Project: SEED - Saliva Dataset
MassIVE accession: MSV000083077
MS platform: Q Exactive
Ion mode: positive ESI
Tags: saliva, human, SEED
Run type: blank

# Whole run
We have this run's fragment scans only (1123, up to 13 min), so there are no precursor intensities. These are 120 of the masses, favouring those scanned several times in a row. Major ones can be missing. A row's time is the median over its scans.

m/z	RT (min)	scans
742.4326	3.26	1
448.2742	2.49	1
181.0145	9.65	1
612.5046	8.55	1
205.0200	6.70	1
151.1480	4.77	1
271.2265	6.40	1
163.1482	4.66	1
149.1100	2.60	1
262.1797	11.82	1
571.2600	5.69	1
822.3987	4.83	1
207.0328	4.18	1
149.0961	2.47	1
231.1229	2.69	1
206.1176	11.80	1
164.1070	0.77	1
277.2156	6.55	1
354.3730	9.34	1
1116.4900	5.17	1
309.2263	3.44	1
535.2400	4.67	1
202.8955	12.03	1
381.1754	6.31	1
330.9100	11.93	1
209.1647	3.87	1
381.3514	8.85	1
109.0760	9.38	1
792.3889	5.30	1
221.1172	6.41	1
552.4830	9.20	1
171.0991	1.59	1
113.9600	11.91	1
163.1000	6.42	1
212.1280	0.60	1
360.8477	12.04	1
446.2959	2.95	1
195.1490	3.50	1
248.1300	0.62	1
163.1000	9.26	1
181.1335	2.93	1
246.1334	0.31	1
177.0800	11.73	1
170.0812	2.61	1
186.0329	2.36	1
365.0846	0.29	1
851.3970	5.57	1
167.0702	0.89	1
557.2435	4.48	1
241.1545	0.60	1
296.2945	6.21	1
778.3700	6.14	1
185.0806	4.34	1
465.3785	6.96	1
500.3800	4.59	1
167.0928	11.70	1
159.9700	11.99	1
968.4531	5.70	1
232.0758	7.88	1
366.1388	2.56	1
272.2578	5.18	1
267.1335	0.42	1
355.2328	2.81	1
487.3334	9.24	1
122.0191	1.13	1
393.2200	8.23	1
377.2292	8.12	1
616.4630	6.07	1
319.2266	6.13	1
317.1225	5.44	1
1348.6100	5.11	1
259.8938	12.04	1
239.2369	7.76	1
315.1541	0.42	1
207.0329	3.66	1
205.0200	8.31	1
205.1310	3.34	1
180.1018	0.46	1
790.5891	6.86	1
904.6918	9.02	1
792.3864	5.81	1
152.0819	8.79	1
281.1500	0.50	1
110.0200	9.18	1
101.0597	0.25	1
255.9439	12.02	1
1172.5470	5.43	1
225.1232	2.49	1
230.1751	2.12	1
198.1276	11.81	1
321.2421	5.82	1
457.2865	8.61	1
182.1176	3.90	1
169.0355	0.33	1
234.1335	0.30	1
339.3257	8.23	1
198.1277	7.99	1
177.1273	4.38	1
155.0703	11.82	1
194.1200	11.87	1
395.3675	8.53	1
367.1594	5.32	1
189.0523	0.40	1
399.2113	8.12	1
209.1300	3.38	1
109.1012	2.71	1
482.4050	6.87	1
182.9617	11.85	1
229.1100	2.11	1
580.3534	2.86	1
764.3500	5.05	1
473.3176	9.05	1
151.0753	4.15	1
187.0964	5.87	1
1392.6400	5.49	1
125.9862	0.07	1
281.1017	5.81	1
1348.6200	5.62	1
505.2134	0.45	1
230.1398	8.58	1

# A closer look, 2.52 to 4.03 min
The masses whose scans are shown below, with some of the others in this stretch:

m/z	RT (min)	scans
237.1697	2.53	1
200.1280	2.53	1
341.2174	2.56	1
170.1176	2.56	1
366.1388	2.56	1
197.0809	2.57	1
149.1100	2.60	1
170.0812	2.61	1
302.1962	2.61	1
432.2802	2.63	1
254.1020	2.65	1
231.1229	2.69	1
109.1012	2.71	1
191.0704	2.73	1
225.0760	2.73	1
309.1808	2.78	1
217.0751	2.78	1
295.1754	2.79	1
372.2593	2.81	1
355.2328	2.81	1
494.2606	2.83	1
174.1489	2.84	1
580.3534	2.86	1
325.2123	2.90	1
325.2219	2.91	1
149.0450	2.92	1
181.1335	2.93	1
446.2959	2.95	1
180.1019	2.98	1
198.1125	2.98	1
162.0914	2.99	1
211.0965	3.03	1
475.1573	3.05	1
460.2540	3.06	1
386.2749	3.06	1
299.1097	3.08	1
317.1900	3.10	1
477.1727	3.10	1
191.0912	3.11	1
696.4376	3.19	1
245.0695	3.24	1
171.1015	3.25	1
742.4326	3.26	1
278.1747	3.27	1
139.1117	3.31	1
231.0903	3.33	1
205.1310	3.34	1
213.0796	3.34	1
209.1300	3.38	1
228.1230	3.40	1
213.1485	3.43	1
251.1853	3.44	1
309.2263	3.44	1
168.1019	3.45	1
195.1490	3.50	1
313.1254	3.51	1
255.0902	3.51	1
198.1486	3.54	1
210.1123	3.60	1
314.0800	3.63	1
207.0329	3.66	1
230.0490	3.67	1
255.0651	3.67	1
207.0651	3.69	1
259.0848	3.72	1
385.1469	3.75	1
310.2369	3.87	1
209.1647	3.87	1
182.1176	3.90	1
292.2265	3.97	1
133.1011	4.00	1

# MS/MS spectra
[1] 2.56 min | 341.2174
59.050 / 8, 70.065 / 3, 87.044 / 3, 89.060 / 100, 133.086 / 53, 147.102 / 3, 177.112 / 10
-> Ion C15H33O8+, likely [M+H]+ of C15H32O8; structure open. Likely class: Organooxygen compounds.
Structure candidates for C15H32O8 [M+H]+, most likely first: CC(O)COCCOCCOCCOCCOCCOCCO 0.26 | COCCOCCOCCOCCOCCOCCOCCO 0.21 | OCCCOCCOCCOCCOCCOCCOCCO 0.10 | CC(CO)OCCOCCOCCOCCOCCOCCO (in silico) 0.08 | something else 0.35
Annotated peaks: 59.050: C3H7O+ | 89.060: C4H9O2+ | 133.086: C6H13O3+ | 177.112: C8H17O4+

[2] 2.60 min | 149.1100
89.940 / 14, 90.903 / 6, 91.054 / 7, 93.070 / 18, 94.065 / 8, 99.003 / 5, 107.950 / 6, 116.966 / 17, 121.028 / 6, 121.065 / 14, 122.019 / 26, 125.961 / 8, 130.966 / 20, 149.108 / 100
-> Not annotated.

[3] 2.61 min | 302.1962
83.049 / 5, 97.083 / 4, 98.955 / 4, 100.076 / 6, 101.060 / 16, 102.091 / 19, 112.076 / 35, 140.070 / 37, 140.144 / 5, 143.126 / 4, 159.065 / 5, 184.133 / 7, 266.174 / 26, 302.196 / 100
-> Ion formula C15H28NO5+; adduct and structure open.
Annotated peaks: 83.049: C5H7O+ | 100.076: C5H10NO+ | 101.060: C5H9O2+ | 102.091: C5H12NO+ | 112.076: C6H10NO+ | 140.070: C7H10NO2+ | 140.144: C9H18N+ | 159.065: C7H11O4+ | 184.133: C10H18NO2+ | 266.174: C15H24NO3+ | 302.196: C15H28NO5+ (precursor)

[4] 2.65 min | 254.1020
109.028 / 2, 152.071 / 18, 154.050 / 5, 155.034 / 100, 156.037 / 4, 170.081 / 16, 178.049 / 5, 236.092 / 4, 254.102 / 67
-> Ion C12H16NO5+, likely [M+H]+ of C12H15NO5; structure open.
Annotated peaks: 152.071: C8H10NO2+ | 154.050: C7H8NO3+ | 155.034: C7H7O4+ | 170.081: C8H12NO3+ | 178.049: C9H8NO3+ | 254.102: C12H16NO5+ (precursor)

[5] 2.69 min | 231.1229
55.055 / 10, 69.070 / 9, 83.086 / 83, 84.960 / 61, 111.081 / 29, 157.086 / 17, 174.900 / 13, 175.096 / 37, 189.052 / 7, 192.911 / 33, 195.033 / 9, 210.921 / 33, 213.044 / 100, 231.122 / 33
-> Ion formula C11H19O5+; adduct and structure open. This scan alone may not settle the call.

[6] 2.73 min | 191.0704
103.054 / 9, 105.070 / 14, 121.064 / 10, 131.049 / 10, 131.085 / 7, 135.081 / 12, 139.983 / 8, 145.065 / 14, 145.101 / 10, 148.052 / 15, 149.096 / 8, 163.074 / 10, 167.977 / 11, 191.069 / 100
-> Ion formula C11H11O3+; adduct and structure open.
Annotated peaks: 103.054: C8H7+ | 105.070: C8H9+ | 121.064: C8H9O+ | 131.049: C9H7O+ | 135.081: C9H11O+ | 145.065: C10H9O+ | 148.052: C9H8O2+• | 163.074: C10H11O2+ | 191.069: C11H11O3+ (precursor)

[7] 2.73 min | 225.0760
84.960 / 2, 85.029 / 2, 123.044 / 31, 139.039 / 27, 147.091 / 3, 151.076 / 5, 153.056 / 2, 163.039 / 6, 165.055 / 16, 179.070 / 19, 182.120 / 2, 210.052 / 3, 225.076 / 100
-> Ion C11H13O5+, likely [M+H]+ of C11H12O5; structure open.
Annotated peaks: 85.029: C4H5O2+ | 123.044: C7H7O2+ | 139.039: C7H7O3+ | 151.076: C9H11O2+ | 163.039: C9H7O3+ | 165.055: C9H9O3+ | 179.070: C10H11O3+ | 225.076: C11H13O5+ (precursor)

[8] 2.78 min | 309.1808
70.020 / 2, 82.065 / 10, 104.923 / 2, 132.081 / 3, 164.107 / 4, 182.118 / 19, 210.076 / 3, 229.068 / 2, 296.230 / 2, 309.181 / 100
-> Ion C16H25N2O4+, likely [M+H]+ of C16H24N2O4; structure open.
Annotated peaks: 82.065: C5H8N+ | 132.081: C9H10N+ | 164.107: C10H14NO+ | 182.118: C10H16NO2+ | 210.076: C10H12NO4+ | 309.181: C16H25N2O4+ (precursor)

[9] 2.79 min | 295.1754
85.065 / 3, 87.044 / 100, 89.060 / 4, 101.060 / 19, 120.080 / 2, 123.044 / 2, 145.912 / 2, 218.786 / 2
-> Ion C13H27O7+, likely [M+H]+ of C13H26O7; structure open.
Annotated peaks: 87.044: C4H7O2+ | 89.060: C4H9O2+ | 101.060: C5H9O2+

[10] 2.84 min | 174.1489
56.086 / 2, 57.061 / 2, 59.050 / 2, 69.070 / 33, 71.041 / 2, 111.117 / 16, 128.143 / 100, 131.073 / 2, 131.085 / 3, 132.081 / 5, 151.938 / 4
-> Ion C9H20NO2+, likely [M+H]+ of C9H19NO2; structure open. Likely class: Carboxylic acids and derivatives.
Structure candidates for C9H19NO2 [M+H]+, most likely first: 2-Amino-7-methyloctanoic acid, CC(C)CCCCC(N)C(=O)O 0.07 | 2-Aminononanoic acid, CCCCCCCC(N)C(=O)O 0.06 | something else 0.87
Annotated peaks: 69.070: C5H9+ | 111.117: C8H15+ | 128.143: C8H18N+

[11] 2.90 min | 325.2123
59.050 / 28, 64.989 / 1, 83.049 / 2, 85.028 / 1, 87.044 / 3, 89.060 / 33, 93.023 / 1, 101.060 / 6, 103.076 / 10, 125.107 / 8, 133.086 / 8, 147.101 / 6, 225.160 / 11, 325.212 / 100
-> Ranked ion formulas (unconfirmed): C17H29N2O4+ 0.81. If C17H29N2O4+: assigned ions: 225.160 C12H21N2O2+, 147.101 C7H15O3+, 125.107 C7H13N2+, 103.076 C5H11O2+, 101.060 C5H9O2+, 87.044 C4H7O2+, 83.049 C5H7O+, 59.050 C3H7O+.

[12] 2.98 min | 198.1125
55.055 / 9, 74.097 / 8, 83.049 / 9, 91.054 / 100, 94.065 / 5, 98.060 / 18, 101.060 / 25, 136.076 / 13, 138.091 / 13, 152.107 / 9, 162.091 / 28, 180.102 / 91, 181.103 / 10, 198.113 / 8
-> Ion C10H16NO3+, likely [M+H]+ of C10H15NO3; structure open.
Annotated peaks: 55.055: C4H7+ | 74.097: C4H12N+ | 83.049: C5H7O+ | 91.054: C7H7+ | 94.065: C6H8N+ | 98.060: C5H8NO+ | 101.060: C5H9O2+ | 136.076: C8H10NO+ | 138.091: C8H12NO+ | 152.107: C9H14NO+ | 162.091: C10H12NO+ | 180.102: C10H14NO2+ | 198.113: C10H16NO3+ (precursor)

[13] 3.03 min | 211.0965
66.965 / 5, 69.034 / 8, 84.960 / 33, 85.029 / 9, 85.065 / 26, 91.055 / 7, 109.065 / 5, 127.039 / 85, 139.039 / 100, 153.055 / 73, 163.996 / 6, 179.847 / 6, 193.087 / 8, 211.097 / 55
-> Ion C11H15O4+, likely [M+H]+ of C11H14O4; structure open.
Annotated peaks: 69.034: C4H5O+ | 85.029: C4H5O2+ | 85.065: C5H9O+ | 91.055: C7H7+ | 109.065: C7H9O+ | 127.039: C6H7O3+ | 139.039: C7H7O3+ | 153.055: C8H9O3+ | 193.087: C11H13O3+ | 211.097: C11H15O4+ (precursor)

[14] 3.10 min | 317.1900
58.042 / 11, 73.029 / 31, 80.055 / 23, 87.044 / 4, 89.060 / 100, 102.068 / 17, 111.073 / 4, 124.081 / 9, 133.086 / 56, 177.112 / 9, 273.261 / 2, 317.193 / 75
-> By mass alone: 133.086 C6H13O3+, 89.060 C4H9O2+, 73.029 C3H5O2+. Possible markers: 133.086 (polyethylene glycol unit), 89.060 (polyethylene glycol unit).

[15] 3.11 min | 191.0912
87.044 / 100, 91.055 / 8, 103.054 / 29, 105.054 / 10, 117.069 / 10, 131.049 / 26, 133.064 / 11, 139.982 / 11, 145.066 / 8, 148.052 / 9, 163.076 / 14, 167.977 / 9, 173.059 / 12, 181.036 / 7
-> Ion C8H15O5+, likely [M+H]+ of C8H14O5; structure open.

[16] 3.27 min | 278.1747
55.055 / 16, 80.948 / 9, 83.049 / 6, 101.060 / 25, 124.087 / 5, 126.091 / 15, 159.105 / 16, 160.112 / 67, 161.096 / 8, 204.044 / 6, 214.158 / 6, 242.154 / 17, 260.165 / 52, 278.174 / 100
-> Ion C16H24NO3+, likely [M+H]+ of C16H23NO3; structure open. Likely class: Organooxygen compounds.
Annotated peaks: 55.055: C4H7+ | 83.049: C5H7O+ | 101.060: C5H9O2+ | 126.091: C7H12NO+ | 159.105: C11H13N+• | 160.112: C11H14N+ | 161.096: C11H13O+ | 214.158: C15H20N+ | 242.154: C16H20NO+ | 260.165: C16H22NO2+ | 278.174: C16H24NO3+ (precursor)

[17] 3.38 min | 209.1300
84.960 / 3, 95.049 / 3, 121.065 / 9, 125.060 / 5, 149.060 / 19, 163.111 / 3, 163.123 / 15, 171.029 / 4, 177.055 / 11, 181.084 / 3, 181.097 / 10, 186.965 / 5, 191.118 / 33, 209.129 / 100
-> Best ion formula, uncertain: C11H17N2O2+.
Annotated peaks: 95.049: C6H7O+ | 121.065: C8H9O+ | 125.060: C7H9O2+ | 149.060: C9H9O2+ | 163.123: C10H15N2+ | 181.097: C9H13N2O2+ | 191.118: C11H15N2O+ | 209.129: C11H17N2O2+ (precursor)

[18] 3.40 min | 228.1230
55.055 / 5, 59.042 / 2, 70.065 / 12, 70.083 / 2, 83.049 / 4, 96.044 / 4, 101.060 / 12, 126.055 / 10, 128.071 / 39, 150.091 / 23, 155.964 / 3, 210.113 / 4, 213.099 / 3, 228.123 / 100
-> Ion formula C11H18NO4+; adduct and structure open.
Annotated peaks: 55.055: C4H7+ | 70.065: C4H8N+ | 83.049: C5H7O+ | 96.044: C5H6NO+ | 101.060: C5H9O2+ | 126.055: C6H8NO2+ | 128.071: C6H10NO2+ | 150.091: C9H12NO+ | 210.113: C11H16NO3+ | 228.123: C11H18NO4+ (precursor)

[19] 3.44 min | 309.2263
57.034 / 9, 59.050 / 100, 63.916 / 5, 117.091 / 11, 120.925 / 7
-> Ion C15H33O6+, likely [M+H]+ of C15H32O6; structure open. Likely class: Organooxygen compounds.
Structure candidates for C15H32O6 [M+H]+, most likely first: PPG (5), CC(O)COC(C)COC(C)COC(C)COC(C)CO 0.28 | CC(O)COCC(C)OC(C)COCC(C)OC(C)CO 0.08 | CC(O)COC(C)COCC(C)OCC(C)OCC(C)O 0.04 | OCCCOCCCOCCCOCCCOCCCO 0.03 | something else 0.57
Annotated peaks: 57.034: C3H5O+ | 59.050: C3H7O+ | 117.091: C6H13O2+

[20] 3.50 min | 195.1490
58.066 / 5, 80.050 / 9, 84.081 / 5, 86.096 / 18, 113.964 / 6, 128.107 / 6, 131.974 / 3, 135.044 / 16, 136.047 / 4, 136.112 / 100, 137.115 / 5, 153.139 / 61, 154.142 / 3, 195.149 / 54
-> Ion formula C11H19N2O+; adduct and structure open.
Annotated peaks: 58.066: C3H8N+ | 80.050: C5H6N+ | 84.081: C5H10N+ | 86.096: C5H12N+ | 128.107: C7H14NO+ | 136.112: C9H14N+ | 153.139: C9H17N2+ | 195.149: C11H19N2O+ (precursor)

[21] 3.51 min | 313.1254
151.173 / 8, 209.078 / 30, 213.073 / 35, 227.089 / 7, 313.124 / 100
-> Ion C13H22NaO7+, likely [M+Na]+ of C13H22O7; structure open.
Structure candidates for C13H22O7 [M+Na]+, most likely first: COC(=O)CC(C)OC(=O)CC(C)OC(=O)CC(C)O 0.37 | something else 0.63
Annotated peaks: 209.078: C9H14NaO4+ | 213.073: C8H14NaO5+ | 227.089: C9H16NaO5+ | 313.124: C13H22NaO7+ (precursor)

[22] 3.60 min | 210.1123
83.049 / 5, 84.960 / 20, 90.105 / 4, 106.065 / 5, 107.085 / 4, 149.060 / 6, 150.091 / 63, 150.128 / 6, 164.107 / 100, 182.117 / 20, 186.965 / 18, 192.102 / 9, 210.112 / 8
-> Ion formula C11H16NO3+; adduct and structure open.
Annotated peaks: 83.049: C5H7O+ | 106.065: C7H8N+ | 107.085: C8H11+ | 149.060: C9H9O2+ | 150.091: C9H12NO+ | 164.107: C10H14NO+ | 182.117: C10H16NO2+ | 192.102: C11H14NO2+ | 210.112: C11H16NO3+ (precursor)

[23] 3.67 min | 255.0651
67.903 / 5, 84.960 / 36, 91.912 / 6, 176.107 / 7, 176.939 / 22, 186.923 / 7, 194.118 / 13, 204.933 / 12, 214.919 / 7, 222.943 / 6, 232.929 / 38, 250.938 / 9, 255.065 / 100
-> Likely inorganic or metal-containing ion.

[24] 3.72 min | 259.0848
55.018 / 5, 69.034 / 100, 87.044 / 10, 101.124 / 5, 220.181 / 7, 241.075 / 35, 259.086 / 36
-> Losses from the precursor: H2O to 241.075. By mass alone: 87.044 C4H7O2+, 69.034 C4H5O+.

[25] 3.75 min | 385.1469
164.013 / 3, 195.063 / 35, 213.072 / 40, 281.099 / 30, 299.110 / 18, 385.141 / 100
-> Not annotated.

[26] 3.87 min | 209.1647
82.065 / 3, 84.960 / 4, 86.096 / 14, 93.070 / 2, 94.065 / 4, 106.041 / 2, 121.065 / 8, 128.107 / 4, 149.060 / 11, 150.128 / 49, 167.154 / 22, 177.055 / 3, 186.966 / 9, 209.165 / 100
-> Ion C12H21N2O+, likely [M+H]+ of C12H20N2O; structure open.
Annotated peaks: 82.065: C5H8N+ | 86.096: C5H12N+ | 93.070: C7H9+ | 94.065: C6H8N+ | 121.065: C8H9O+ | 128.107: C7H14NO+ | 150.128: C10H16N+ | 167.154: C10H19N2+ | 209.165: C12H21N2O+ (precursor)

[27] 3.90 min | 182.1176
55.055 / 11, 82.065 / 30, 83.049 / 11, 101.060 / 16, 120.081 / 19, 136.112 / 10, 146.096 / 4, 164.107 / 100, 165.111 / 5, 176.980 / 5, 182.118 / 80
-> Ion C10H16NO2+, likely [M+H]+ of C10H15NO2; structure open.
Structure candidates for C10H15NO2 [M+H]+, most likely first: Cc1cccn1CCCCC(=O)O (in silico) 0.06 | 5-(3-methyl-1H-pyrrol-2-yl)pentanoic acid, Cc1cc[nH]c1CCCCC(=O)O 0.05 | 5-(3-methylpyrrol-1-yl)pentanoic acid, Cc1ccn(CCCCC(=O)O)c1 0.05 | something else 0.84
Annotated peaks: 55.055: C4H7+ | 82.065: C5H8N+ | 83.049: C5H7O+ | 101.060: C5H9O2+ | 120.081: C8H10N+ | 136.112: C9H14N+ | 164.107: C10H14NO+ | 182.118: C10H16NO2+ (precursor)

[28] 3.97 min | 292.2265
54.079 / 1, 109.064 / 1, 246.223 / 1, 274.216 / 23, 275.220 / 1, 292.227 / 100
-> Ion C18H30NO2+, likely [M+H]+ of C18H29NO2; structure open.
Annotated peaks: 109.064: C7H9O+ | 246.223: C17H28N+ | 274.216: C18H28NO+ | 292.227: C18H30NO2+ (precursor)

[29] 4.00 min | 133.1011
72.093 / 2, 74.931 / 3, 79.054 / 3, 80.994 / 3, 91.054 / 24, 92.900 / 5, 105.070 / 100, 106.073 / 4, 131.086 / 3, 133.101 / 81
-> Ion formula C10H13+; adduct and structure open.
Annotated peaks: 91.054: C7H7+ | 105.070: C8H9+ | 133.101: C10H13+ (precursor)

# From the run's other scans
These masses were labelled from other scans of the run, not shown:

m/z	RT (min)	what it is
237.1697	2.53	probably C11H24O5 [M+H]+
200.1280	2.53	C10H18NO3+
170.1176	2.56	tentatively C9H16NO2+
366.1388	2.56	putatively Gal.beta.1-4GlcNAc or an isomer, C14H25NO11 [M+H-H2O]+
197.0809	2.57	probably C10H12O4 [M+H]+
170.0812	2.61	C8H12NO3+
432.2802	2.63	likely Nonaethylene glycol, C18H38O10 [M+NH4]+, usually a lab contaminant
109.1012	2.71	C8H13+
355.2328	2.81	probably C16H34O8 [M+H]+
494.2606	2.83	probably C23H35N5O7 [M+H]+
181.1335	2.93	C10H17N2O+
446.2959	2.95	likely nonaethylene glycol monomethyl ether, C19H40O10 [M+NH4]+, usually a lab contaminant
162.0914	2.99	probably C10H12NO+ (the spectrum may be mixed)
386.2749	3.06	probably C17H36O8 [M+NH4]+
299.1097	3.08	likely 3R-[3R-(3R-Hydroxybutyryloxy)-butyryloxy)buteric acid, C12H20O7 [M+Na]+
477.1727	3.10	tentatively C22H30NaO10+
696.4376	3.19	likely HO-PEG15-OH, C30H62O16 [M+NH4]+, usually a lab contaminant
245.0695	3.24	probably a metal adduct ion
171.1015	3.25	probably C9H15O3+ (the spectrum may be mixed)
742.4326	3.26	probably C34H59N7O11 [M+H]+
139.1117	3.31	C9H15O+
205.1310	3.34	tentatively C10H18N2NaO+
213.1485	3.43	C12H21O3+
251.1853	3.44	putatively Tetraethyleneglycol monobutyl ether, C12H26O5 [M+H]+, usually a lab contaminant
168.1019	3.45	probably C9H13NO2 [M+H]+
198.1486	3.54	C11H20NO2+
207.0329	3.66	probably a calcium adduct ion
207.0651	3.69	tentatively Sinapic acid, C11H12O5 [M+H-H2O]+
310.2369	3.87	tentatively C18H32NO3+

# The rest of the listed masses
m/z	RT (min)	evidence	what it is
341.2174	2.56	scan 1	probably C15H32O8 [M+H]+
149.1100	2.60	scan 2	unlabelled
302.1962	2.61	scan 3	C15H28NO5+
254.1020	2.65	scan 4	probably C12H15NO5 [M+H]+
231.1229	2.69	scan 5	probably C11H19O5+
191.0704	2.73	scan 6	C11H11O3+
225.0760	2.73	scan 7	probably C11H12O5 [M+H]+
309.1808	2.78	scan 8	probably C16H24N2O4 [M+H]+
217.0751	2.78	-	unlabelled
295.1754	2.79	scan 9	probably C13H26O7 [M+H]+
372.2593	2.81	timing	probably [M+NH4]+ of the molecule that gives 355.2328 (C16H34O8)
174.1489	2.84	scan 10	probably C9H19NO2 [M+H]+
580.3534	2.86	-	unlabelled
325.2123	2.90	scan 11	unlabelled
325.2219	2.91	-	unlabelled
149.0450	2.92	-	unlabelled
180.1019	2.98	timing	probably [M+H-H2O]+ of the molecule that gives 198.1125 (C10H15NO3)
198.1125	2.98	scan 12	probably C10H15NO3 [M+H]+
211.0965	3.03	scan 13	probably C11H14O4 [M+H]+
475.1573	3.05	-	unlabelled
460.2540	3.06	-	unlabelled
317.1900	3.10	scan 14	unlabelled
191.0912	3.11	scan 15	probably C8H14O5 [M+H]+
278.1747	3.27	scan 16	probably C16H23NO3 [M+H]+
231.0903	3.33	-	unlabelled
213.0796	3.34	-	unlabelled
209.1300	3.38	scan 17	tentatively C11H17N2O2+
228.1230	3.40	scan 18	C11H18NO4+
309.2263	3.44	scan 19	probably C15H32O6 [M+H]+
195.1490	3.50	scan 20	C11H19N2O+
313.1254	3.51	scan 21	probably C13H22O7 [M+Na]+
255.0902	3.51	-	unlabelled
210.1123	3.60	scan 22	C11H16NO3+
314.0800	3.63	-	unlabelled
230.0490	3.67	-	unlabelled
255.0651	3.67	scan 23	probably an inorganic or metal-containing ion
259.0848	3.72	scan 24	unlabelled
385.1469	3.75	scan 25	unlabelled
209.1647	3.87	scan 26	probably C12H20N2O [M+H]+
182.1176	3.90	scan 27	probably C10H15NO2 [M+H]+
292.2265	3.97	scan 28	probably C18H29NO2 [M+H]+
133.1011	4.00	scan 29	C10H13+

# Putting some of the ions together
- At 2.81 min, 2 masses probably come from one molecule, C16H34O8: 355.2328 [M+H]+ and 372.2593 [M+NH4]+.
- At 2.98 min, 2 masses probably come from one molecule, C10H15NO3: 198.1125 [M+H]+ and 180.1019 [M+H-H2O]+.